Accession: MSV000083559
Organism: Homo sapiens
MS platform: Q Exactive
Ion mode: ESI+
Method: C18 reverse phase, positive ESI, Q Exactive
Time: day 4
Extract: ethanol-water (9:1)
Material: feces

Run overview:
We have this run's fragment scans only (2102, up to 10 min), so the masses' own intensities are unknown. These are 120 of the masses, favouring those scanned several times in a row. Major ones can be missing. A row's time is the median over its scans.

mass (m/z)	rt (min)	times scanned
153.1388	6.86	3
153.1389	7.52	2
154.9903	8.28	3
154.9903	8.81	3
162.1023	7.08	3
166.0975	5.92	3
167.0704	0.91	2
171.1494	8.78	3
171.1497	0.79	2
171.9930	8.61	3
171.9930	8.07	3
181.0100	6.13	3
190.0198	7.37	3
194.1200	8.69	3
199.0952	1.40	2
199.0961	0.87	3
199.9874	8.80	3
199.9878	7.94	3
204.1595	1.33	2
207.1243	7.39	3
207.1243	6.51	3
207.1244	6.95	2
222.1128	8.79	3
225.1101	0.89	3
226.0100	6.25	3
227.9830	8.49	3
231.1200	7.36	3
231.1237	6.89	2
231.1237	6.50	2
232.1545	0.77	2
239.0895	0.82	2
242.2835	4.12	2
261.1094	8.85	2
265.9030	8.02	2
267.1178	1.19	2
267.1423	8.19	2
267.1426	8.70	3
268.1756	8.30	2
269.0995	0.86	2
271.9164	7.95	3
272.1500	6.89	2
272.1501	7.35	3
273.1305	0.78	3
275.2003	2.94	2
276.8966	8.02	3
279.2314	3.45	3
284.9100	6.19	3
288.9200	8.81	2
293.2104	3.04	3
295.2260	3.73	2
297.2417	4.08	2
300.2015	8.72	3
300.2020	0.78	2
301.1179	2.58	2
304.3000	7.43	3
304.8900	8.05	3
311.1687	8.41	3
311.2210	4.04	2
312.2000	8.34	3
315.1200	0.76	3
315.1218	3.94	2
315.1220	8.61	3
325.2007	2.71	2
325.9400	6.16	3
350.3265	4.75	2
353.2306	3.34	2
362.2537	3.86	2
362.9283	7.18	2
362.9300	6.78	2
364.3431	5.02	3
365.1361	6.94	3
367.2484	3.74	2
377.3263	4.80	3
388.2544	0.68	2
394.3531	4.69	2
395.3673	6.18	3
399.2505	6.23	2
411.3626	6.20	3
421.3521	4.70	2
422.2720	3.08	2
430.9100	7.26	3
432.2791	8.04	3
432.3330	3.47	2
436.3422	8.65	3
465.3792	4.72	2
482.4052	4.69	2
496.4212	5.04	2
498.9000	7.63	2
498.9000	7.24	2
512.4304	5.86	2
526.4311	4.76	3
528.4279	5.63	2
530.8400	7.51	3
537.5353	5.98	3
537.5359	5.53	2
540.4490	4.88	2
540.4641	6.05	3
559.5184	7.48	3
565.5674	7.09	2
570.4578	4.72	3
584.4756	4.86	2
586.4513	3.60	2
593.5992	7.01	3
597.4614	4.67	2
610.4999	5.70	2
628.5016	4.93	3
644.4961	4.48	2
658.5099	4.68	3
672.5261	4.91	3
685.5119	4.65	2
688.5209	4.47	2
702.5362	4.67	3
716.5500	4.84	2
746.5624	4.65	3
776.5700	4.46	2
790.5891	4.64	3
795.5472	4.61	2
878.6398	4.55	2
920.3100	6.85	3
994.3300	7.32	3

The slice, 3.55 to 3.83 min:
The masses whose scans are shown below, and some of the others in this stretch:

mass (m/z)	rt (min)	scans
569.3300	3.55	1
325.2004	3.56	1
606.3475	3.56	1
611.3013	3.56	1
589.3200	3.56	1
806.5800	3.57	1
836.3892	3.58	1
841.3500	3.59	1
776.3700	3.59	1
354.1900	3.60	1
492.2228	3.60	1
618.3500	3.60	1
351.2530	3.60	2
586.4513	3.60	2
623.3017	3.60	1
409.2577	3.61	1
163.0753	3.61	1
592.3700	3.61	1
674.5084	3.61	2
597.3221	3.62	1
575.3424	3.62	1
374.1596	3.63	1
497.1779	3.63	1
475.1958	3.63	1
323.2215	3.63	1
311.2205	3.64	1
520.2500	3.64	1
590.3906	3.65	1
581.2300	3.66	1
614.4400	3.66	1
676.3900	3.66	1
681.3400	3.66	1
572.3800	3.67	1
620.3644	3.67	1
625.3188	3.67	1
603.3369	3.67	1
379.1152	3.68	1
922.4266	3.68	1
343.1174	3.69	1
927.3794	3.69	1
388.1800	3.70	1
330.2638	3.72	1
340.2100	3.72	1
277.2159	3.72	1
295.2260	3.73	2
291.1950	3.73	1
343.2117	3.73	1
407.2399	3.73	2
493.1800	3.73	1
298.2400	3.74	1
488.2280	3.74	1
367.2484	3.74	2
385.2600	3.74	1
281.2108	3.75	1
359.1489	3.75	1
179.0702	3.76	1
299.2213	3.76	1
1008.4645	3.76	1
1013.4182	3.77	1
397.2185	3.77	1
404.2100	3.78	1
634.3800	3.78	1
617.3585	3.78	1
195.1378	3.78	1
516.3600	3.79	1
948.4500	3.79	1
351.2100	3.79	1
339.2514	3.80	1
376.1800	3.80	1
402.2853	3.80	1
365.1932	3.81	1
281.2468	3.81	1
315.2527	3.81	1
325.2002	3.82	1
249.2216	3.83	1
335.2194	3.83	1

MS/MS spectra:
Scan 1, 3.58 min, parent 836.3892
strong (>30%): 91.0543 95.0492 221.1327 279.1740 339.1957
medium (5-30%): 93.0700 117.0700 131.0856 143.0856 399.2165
By mass alone: 143.0856 C11H11+, 131.0856 C10H11+, 117.0700 C9H9+, 93.0700 C7H9+, 91.0543 C7H7+.

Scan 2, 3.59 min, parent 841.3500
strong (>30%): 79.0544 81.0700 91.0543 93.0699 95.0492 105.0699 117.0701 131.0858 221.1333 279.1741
By mass alone: 131.0858 C10H11+, 117.0701 C9H9+, 105.0699 C8H9+, 93.0699 C7H9+, 91.0543 C7H7+, 81.0700 C6H9+, 79.0544 C6H7+.

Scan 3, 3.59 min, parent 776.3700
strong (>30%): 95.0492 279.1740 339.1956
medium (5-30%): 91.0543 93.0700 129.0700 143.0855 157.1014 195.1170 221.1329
C36H58NO17+; most likely C36H54O17 as [M+NH4]+. No structure assigned.
Fragment ions:
  m/z 91.0543 C7H7+
  m/z 93.0700 C7H9+
  m/z 95.0492 C6H7O+
  m/z 129.0700 C10H9+
  m/z 143.0855 C11H11+
  m/z 157.1014 C12H13+
  m/z 195.1170 C15H15+
  m/z 221.1329 C17H17+
  m/z 279.1740 C20H23O+
  m/z 339.1956 C22H27O3+

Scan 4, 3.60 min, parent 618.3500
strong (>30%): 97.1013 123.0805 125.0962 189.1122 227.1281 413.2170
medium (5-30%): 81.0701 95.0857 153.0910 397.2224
Candidate ion formulas, none certain: C30H52NO12+ 0.17. By mass alone: 97.1013 C7H13+, 95.0857 C7H11+, 81.0701 C6H9+.

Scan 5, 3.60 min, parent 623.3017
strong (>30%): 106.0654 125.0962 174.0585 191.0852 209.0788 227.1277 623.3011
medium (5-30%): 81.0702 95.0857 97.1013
Best ion formula, uncertain: C30H48NaO12+. This ion alone may not settle the call.
Fragment ions:
  m/z 81.0702 C6H9+
  m/z 95.0857 C7H11+
  m/z 97.1013 C7H13+
  m/z 125.0962 C8H13O+
  m/z 191.0852 C15H11+
  m/z 209.0788 C9H14NaO4+
  m/z 227.1277 C12H19O4+
  m/z 623.3011 precursor

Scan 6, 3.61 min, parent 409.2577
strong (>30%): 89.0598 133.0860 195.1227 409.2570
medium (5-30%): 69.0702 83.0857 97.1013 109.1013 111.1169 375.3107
Candidate ion formulas, none certain: C23H37O6+ 0.49. By mass alone: 111.1169 C8H15+, 109.1013 C8H13+, 97.1013 C7H13+, 89.0598 C4H9O2+, 83.0857 C6H11+, 69.0702 C5H9+.

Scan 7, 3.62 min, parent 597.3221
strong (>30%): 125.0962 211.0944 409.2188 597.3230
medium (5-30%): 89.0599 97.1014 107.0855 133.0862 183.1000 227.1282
Best ion formula, uncertain: C29H50NaO11+.
Fragment ions:
  m/z 89.0599 C4H9O2+
  m/z 97.1014 C7H13+
  m/z 107.0855 C8H11+
  m/z 125.0962 C8H13O+
  m/z 133.0862 C6H13O3+
  m/z 183.1000 C8H16NaO3+
  m/z 211.0944 C9H16NaO4+
  m/z 227.1282 C12H19O4+
  m/z 409.2188 C20H34NaO7+ (C9H16O4 lost)
  m/z 597.3230 precursor

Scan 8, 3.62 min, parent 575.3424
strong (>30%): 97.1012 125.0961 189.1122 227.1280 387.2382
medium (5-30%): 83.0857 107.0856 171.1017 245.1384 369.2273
Best ion formula, uncertain: C29H51O11+.
Fragment ions:
  m/z 83.0857 C6H11+
  m/z 97.1012 C7H13+
  m/z 107.0856 C8H11+
  m/z 125.0961 C8H13O+
  m/z 171.1017 C9H15O3+
  m/z 189.1122 C9H17O4+
  m/z 227.1280 C12H19O4+
  m/z 245.1384 C12H21O5+
  m/z 369.2273 C20H33O6+
  m/z 387.2382 C20H35O7+ (C9H16O4 lost)

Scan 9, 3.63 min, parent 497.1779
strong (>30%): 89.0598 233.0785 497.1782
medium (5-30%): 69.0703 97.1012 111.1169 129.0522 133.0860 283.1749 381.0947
C25H30NaO9+; most likely C25H30O9 as [M+Na]+. No structure assigned. A better scan would help confirm this.
Fragment ions:
  m/z 69.0703 C5H9+
  m/z 89.0598 C4H9O2+
  m/z 97.1012 C7H13+
  m/z 111.1169 C8H15+
  m/z 129.0522 C4H10NaO3+
  m/z 133.0860 C6H13O3+
  m/z 233.0785 C11H14NaO4+
  m/z 381.0947 C19H18NaO7+ (C6H12O2 lost)
  m/z 497.1782 precursor

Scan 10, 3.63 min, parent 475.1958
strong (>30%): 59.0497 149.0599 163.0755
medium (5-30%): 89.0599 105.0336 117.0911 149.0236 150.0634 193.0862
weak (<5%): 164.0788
Elutes with scan 9, and the two masses fit one molecule, C25H30O9, as [M+Na]+ there and [M+H]+ here. Tentatively O=C(OCCOCCOCCOCCOCCOC(=O)c1ccccc1)C(=O)c1ccccc1 or a related isomer (C25H30O9, [M+H]+).
Fragment ions:
  m/z 59.0497 C3H7O+
  m/z 89.0599 C4H9O2+
  m/z 105.0336 C7H5O+
  m/z 117.0911 C6H13O2+
  m/z 149.0236 C8H5O3+
  m/z 149.0599 C9H9O2+
  m/z 163.0755 C10H11O2+
  m/z 193.0862 C11H13O3+
Ranked candidates for C25H30O9 [M+H]+:
  O=C(OCCOCCOCCOCCOCCOC(=O)c1ccccc1)C(=O)c1ccccc1 (0.16)
  other (0.84)

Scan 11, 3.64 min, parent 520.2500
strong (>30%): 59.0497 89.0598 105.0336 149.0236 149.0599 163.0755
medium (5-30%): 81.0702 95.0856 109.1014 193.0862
Best ion formula, uncertain: C27H38NO9+.
Fragment ions:
  m/z 59.0497 C3H7O+
  m/z 81.0702 C6H9+
  m/z 89.0598 C4H9O2+
  m/z 95.0856 C7H11+
  m/z 105.0336 C7H5O+
  m/z 109.1014 C8H13+
  m/z 149.0236 C8H5O3+
  m/z 149.0599 C9H9O2+
  m/z 163.0755 C10H11O2+
  m/z 193.0862 C11H13O3+

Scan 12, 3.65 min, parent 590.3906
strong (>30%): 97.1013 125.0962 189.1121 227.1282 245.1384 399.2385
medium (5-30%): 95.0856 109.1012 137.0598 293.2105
Best ion formula, uncertain: C30H56NO10+. This ion alone may not settle the call.
Fragment ions:
  m/z 95.0856 C7H11+
  m/z 97.1013 C7H13+
  m/z 109.1012 C8H13+
  m/z 125.0962 C8H13O+
  m/z 137.0598 C8H9O2+
  m/z 189.1121 C9H17O4+
  m/z 227.1282 C12H19O4+
  m/z 245.1384 C12H21O5+
  m/z 293.2105 C18H29O3+
  m/z 399.2385 C21H35O7+ (C9H21NO3 lost)

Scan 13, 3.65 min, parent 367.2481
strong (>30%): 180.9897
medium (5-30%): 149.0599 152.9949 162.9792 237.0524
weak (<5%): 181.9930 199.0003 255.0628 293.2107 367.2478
Best ion formula, uncertain: C21H35O5+. A better scan would help confirm this. Much of the strong signal is not assigned to this ion.

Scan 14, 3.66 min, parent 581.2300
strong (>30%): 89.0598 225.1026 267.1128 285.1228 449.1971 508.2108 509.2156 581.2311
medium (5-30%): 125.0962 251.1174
Candidate ion formulas, none certain: C22H37N4O14+ 0.10. By mass alone: 89.0598 C4H9O2+.

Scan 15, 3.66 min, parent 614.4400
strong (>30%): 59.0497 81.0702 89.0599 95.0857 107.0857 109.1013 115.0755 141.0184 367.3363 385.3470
By mass alone: 109.1013 C8H13+, 107.0857 C8H11+, 95.0857 C7H11+, 89.0599 C4H9O2+, 81.0702 C6H9+, 59.0497 C3H7O+.

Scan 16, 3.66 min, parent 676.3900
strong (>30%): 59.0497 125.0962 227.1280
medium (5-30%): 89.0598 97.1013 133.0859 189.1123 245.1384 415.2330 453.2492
Candidate ion formulas, none certain: C33H58NO13+ 0.20. By mass alone: 97.1013 C7H13+, 89.0598 C4H9O2+, 59.0497 C3H7O+.

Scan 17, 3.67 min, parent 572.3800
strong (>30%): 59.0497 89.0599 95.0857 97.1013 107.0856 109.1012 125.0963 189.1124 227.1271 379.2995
C30H54NO9+; most likely C30H50O9 as [M+NH4]+. No structure assigned. A better scan would help confirm this.
Fragment ions:
  m/z 59.0497 C3H7O+
  m/z 89.0599 C4H9O2+
  m/z 95.0857 C7H11+
  m/z 97.1013 C7H13+
  m/z 107.0856 C8H11+
  m/z 109.1012 C8H13+
  m/z 125.0963 C8H13O+
  m/z 189.1124 C9H17O4+
  m/z 227.1271 C12H19O4+
  m/z 379.2995 C27H39O+

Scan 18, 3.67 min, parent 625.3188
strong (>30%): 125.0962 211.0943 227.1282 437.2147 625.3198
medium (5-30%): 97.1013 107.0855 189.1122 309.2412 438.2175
Best ion formula, uncertain: C30H50NaO12+.
Fragment ions:
  m/z 97.1013 C7H13+
  m/z 107.0855 C8H11+
  m/z 125.0962 C8H13O+
  m/z 189.1122 C9H17O4+
  m/z 211.0943 C9H16NaO4+
  m/z 227.1282 C12H19O4+
  m/z 625.3198 precursor

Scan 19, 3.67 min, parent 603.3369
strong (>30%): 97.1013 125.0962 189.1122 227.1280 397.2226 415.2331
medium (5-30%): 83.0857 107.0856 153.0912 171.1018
Best ion formula, uncertain: C30H51O12+.
Fragment ions:
  m/z 83.0857 C6H11+
  m/z 97.1013 C7H13+
  m/z 107.0856 C8H11+
  m/z 125.0962 C8H13O+
  m/z 153.0912 C9H13O2+
  m/z 171.1018 C9H15O3+
  m/z 189.1122 C9H17O4+
  m/z 227.1280 C12H19O4+
  m/z 397.2226 C21H33O7+
  m/z 415.2331 C21H35O8+ (C9H16O4 lost)

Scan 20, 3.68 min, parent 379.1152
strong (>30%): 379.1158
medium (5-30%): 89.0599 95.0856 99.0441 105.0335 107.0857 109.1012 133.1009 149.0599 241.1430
Best ion formula, uncertain: C20H20NaO6+.
Fragment ions:
  m/z 89.0599 C4H9O2+
  m/z 95.0856 C7H11+
  m/z 99.0441 C5H7O2+
  m/z 105.0335 C7H5O+
  m/z 107.0857 C8H11+
  m/z 109.1012 C8H13+
  m/z 133.1009 C10H13+
  m/z 149.0599 C9H9O2+
  m/z 379.1158 precursor

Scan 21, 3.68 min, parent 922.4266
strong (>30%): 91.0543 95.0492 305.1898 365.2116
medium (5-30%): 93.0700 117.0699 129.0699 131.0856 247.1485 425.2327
By mass alone: 131.0856 C10H11+, 129.0699 C10H9+, 117.0699 C9H9+, 93.0700 C7H9+, 91.0543 C7H7+.

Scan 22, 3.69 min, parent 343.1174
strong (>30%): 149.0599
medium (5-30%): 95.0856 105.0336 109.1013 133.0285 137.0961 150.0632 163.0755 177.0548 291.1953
C19H19O6+; most likely C19H18O6 as [M+H]+. No structure assigned.
Fragment ions:
  m/z 95.0856 C7H11+
  m/z 105.0336 C7H5O+
  m/z 109.1013 C8H13+
  m/z 133.0285 C8H5O2+
  m/z 137.0961 C9H13O+
  m/z 149.0599 C9H9O2+ (C10H10O4 lost)
  m/z 163.0755 C10H11O2+ (C9H8O4 lost)
  m/z 177.0548 C10H9O3+ (C9H10O3 lost)
Ranked candidates for C19H18O6 [M+H]+:
  2-[2-(2-oxo-2-phenylacetyl)oxyethoxy]ethyl benzoate, O=C(OCCOCCOC(=O)c1ccccc1)C(=O)c1ccccc1 (0.25)
  [3-(2-benzoyloxyethoxy)-3-oxopropyl] benzoate, O=C(CCOC(=O)c1ccccc1)OCCOC(=O)c1ccccc1 (0.04)
  other (0.71)

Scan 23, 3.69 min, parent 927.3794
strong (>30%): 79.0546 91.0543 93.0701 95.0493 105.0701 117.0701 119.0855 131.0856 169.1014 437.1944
By mass alone: 169.1014 C13H13+, 131.0856 C10H11+, 119.0855 C9H11+, 117.0701 C9H9+, 105.0701 C8H9+, 93.0701 C7H9+, 91.0543 C7H7+, 79.0546 C6H7+.

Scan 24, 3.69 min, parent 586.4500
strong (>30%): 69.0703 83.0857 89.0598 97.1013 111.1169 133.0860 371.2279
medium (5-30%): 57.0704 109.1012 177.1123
C29H64NO10+; most likely C29H60O10 as [M+NH4]+. No structure assigned.
Fragment ions:
  m/z 57.0704 C4H9+
  m/z 69.0703 C5H9+
  m/z 83.0857 C6H11+
  m/z 89.0598 C4H9O2+
  m/z 97.1013 C7H13+
  m/z 109.1012 C8H13+
  m/z 111.1169 C8H15+
  m/z 133.0860 C6H13O3+
  m/z 177.1123 C8H17O4+
  m/z 371.2279 C16H35O9+
Ranked candidates for C29H60O10 [M+NH4]+:
  CCCCCCCCCCCC(O)COCCOCCOCCOCCOCCOCCOCCOCCO (in silico) (0.11)
  CCCCCCCCCCCOCCOCCOCCOCCOCCOCCOCCOCCOCCO (0.05)
  other (0.84)

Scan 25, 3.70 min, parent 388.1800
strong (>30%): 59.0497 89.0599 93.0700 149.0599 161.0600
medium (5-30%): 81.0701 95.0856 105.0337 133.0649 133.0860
Best ion formula, uncertain: C14H30NO11+. This spectrum alone may not be enough to confirm it.
Fragment ions:
  m/z 59.0497 C3H7O+
  m/z 81.0701 C6H9+
  m/z 89.0599 C4H9O2+
  m/z 93.0700 C7H9+
  m/z 95.0856 C7H11+
  m/z 105.0337 C7H5O+
  m/z 133.0649 C9H9O+
  m/z 133.0860 C6H13O3+
  m/z 149.0599 C9H9O2+
  m/z 161.0600 C10H9O2+

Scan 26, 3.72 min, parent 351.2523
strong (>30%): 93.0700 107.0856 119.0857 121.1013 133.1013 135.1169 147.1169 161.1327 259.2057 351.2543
C21H35O4+; most likely C21H34O4 as [M+H]+. No structure assigned.
Fragment ions:
  m/z 93.0700 C7H9+
  m/z 107.0856 C8H11+
  m/z 119.0857 C9H11+
  m/z 121.1013 C9H13+
  m/z 133.1013 C10H13+
  m/z 135.1169 C10H15+
  m/z 147.1169 C11H15+
  m/z 161.1327 C12H17+ (C9H18O4 lost)
  m/z 259.2057 C18H27O+ (C3H8O3 lost)
  m/z 351.2543 precursor

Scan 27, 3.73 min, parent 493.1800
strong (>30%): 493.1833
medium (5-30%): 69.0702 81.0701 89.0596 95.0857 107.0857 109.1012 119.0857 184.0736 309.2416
By mass alone: 119.0857 C9H11+, 109.1012 C8H13+, 107.0857 C8H11+, 95.0857 C7H11+, 89.0596 C4H9O2+, 81.0701 C6H9+, 69.0702 C5H9+.

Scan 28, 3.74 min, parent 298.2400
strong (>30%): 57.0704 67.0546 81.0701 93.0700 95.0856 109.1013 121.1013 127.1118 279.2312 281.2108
Best ion formula, uncertain: C17H32NO3+. This ion alone may not settle the call.
Fragment ions:
  m/z 57.0704 C4H9+
  m/z 67.0546 C5H7+
  m/z 81.0701 C6H9+
  m/z 93.0700 C7H9+
  m/z 95.0856 C7H11+
  m/z 109.1013 C8H13+ (C9H19NO3 lost)
  m/z 121.1013 C9H13+ (C8H19NO3 lost)
  m/z 127.1118 C8H15O+ (C9H17NO2 lost)
  m/z 281.2108 C17H29O3+ (NH3 lost)

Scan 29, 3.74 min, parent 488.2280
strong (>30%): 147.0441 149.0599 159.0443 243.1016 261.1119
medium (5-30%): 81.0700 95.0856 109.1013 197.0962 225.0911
Candidate ion formulas, none certain: C26H34NO8+ 0.45. By mass alone: 109.1013 C8H13+, 95.0856 C7H11+, 81.0700 C6H9+.

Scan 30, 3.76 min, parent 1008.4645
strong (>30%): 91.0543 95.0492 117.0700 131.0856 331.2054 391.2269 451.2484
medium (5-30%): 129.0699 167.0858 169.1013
By mass alone: 169.1013 C13H13+, 131.0856 C10H11+, 129.0699 C10H9+, 117.0700 C9H9+, 91.0543 C7H7+.

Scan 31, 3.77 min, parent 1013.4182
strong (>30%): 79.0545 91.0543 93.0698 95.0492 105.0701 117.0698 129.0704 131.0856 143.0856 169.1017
By mass alone: 169.1017 C13H13+, 143.0856 C11H11+, 131.0856 C10H11+, 129.0704 C10H9+, 117.0698 C9H9+, 105.0701 C8H9+, 93.0698 C7H9+, 91.0543 C7H7+, 79.0545 C6H7+.

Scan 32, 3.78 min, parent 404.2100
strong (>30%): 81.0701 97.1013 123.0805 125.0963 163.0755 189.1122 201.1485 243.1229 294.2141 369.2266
C22H30NO6+; most likely C22H26O6 as [M+NH4]+. No structure assigned. A better scan would help confirm this.
Fragment ions:
  m/z 81.0701 C6H9+
  m/z 97.1013 C7H13+
  m/z 123.0805 C8H11O+
  m/z 125.0963 C8H13O+
  m/z 163.0755 C10H11O2+
  m/z 189.1122 C9H17O4+
  m/z 201.1485 C11H21O3+
  m/z 243.1229 C12H19O5+ (C10H11NO lost)

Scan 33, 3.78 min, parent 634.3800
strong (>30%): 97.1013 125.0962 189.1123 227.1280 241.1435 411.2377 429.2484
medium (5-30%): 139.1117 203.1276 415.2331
Best ion formula, uncertain: C31H56NO12+.
Fragment ions:
  m/z 97.1013 C7H13+
  m/z 125.0962 C8H13O+
  m/z 139.1117 C9H15O+
  m/z 189.1123 C9H17O4+
  m/z 203.1276 C10H19O4+
  m/z 227.1280 C12H19O4+
  m/z 241.1435 C13H21O4+
  m/z 411.2377 C22H35O7+
  m/z 415.2331 C21H35O8+
  m/z 429.2484 C22H37O8+

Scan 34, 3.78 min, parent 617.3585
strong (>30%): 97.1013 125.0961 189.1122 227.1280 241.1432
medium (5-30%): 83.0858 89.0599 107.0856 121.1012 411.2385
By mass alone: 121.1012 C9H13+, 107.0856 C8H11+, 97.1013 C7H13+, 89.0599 C4H9O2+, 83.0858 C6H11+.

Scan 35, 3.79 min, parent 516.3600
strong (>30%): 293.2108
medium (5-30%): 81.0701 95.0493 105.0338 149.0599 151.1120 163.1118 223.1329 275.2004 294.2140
By mass alone: 81.0701 C6H9+.

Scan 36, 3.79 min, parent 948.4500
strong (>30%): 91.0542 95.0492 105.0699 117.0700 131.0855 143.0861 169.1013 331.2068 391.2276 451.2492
By mass alone: 169.1013 C13H13+, 143.0861 C11H11+, 131.0855 C10H11+, 117.0700 C9H9+, 105.0699 C8H9+, 91.0542 C7H7+.

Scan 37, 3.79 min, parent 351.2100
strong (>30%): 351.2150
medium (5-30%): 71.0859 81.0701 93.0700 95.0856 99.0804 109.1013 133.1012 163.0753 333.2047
By mass alone: 133.1012 C10H13+, 109.1013 C8H13+, 95.0856 C7H11+, 93.0700 C7H9+, 81.0701 C6H9+, 71.0859 C5H11+.

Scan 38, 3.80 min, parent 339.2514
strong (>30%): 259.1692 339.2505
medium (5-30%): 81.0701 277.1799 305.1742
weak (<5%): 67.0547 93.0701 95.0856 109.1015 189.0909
C20H35O4+; most likely C20H34O4 as [M+H]+. No structure assigned. A better scan would help confirm this.
Fragment ions:
  m/z 81.0701 C6H9+
  m/z 95.0856 C7H11+
  m/z 109.1015 C8H13+
  m/z 259.1692 C17H23O2+
  m/z 277.1799 C17H25O3+
  m/z 339.2505 precursor

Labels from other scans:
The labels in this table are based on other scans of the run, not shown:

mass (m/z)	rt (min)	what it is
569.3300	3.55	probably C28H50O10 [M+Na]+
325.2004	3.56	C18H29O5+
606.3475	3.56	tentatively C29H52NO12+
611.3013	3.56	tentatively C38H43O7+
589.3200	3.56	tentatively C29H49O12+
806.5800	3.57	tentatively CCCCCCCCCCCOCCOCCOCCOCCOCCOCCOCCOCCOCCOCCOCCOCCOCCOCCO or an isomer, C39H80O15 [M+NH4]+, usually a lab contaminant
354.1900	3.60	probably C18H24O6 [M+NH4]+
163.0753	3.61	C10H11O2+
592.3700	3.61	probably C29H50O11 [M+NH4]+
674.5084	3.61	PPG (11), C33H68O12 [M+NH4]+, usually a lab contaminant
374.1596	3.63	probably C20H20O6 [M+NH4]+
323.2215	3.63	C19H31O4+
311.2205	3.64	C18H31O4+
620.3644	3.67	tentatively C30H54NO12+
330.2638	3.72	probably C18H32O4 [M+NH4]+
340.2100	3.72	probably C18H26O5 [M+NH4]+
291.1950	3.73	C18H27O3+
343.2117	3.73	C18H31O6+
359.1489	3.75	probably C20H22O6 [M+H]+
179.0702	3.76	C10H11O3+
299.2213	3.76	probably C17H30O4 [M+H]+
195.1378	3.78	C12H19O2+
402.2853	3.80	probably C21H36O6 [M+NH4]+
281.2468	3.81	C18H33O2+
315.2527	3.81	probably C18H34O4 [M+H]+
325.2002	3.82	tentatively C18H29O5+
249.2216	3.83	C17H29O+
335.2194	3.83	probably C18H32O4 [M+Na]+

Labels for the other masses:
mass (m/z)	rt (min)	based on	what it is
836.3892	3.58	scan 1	not assigned
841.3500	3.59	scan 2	not assigned
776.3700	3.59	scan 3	probably C36H54O17 [M+NH4]+
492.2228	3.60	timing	probably [M+NH4]+ of the molecule that gives 475.1958 (C25H30O9), usually a lab contaminant
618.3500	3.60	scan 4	not assigned
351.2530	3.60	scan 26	probably C21H34O4 [M+H]+
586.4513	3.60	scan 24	probably C29H60O10 [M+NH4]+
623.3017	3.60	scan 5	tentatively C30H48NaO12+
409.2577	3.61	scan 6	not assigned
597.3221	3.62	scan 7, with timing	probably [M+Na]+ of the molecule that gives 592.3700 (C29H50O11)
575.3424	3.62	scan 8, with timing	probably [M+H]+ of the molecule that gives 592.3700 (C29H50O11)
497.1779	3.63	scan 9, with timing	probably [M+Na]+ of the molecule that gives 475.1958 (C25H30O9), usually a lab contaminant
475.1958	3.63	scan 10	tentatively O=C(OCCOCCOCCOCCOCCOC(=O)c1ccccc1)C(=O)c1ccccc1 or an isomer, C25H30O9 [M+H]+, usually a lab contaminant
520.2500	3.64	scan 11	tentatively C27H38NO9+
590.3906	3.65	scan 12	tentatively C30H56NO10+
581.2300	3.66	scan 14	not assigned
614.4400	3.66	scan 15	not assigned
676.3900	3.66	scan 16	not assigned
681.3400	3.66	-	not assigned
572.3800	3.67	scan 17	probably C30H50O9 [M+NH4]+
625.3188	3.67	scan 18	tentatively C30H50NaO12+
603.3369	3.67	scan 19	tentatively C30H51O12+
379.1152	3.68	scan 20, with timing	probably [M+Na]+ of the molecule that gives 374.1596 (C20H20O6)
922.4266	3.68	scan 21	not assigned
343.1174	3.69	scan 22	probably C19H18O6 [M+H]+
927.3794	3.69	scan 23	not assigned
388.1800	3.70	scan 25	tentatively C14H30NO11+
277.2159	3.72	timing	probably [M+H-2H2O]+ of the molecule that gives 330.2638 (C18H32O4)
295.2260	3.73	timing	probably [M+H-H2O]+ of the molecule that gives 330.2638 (C18H32O4)
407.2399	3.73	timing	probably [M+Na]+ of the molecule that gives 402.2853 (C21H36O6)
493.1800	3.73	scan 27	not assigned
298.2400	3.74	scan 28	tentatively C17H32NO3+
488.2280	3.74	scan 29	not assigned
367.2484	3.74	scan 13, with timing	probably [M+H-H2O]+ of the molecule that gives 402.2853 (C21H36O6)
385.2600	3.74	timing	probably [M+H]+ of the molecule that gives 402.2853 (C21H36O6)
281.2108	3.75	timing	probably [M+H-H2O]+ of the molecule that gives 299.2213 (C17H30O4)
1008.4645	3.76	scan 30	not assigned
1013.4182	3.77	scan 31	not assigned
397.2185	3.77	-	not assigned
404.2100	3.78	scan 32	probably C22H26O6 [M+NH4]+
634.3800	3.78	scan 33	tentatively C31H56NO12+
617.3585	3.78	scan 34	not assigned
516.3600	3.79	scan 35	not assigned
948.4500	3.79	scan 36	not assigned
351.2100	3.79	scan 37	not assigned
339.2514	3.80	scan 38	probably C20H34O4 [M+H]+
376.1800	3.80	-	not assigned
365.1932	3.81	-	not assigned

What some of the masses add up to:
- At 3.61 min, 3 masses probably come from one molecule, C29H50O11: 592.3700 [M+NH4]+, 575.3424 [M+H]+ and 597.3221 [M+Na]+.
- At 3.63 min, 2 masses probably come from one molecule, C20H20O6: 374.1596 [M+NH4]+ and 379.1152 [M+Na]+.
- At 3.63 min, 3 masses probably come from one molecule, tentatively O=C(OCCOCCOCCOCCOCCOC(=O)c1ccccc1)C(=O)c1ccccc1 or an isomer (C25H30O9), usually a lab contaminant: 475.1958 [M+H]+, 497.1779 [M+Na]+ and 492.2228 [M+NH4]+.
- At 3.72 min, 3 masses probably come from one molecule, C18H32O4: 330.2638 [M+NH4]+, 295.2260 [M+H-H2O]+ and 277.2159 [M+H-2H2O]+.
- At 3.76 min, 2 masses probably come from one molecule, C17H30O4: 299.2213 [M+H]+ and 281.2108 [M+H-H2O]+.
- At 3.80 min, 4 masses probably come from one molecule, C21H36O6: 402.2853 [M+NH4]+, 385.2600 [M+H]+, 407.2399 [M+Na]+ and 367.2484 [M+H-H2O]+.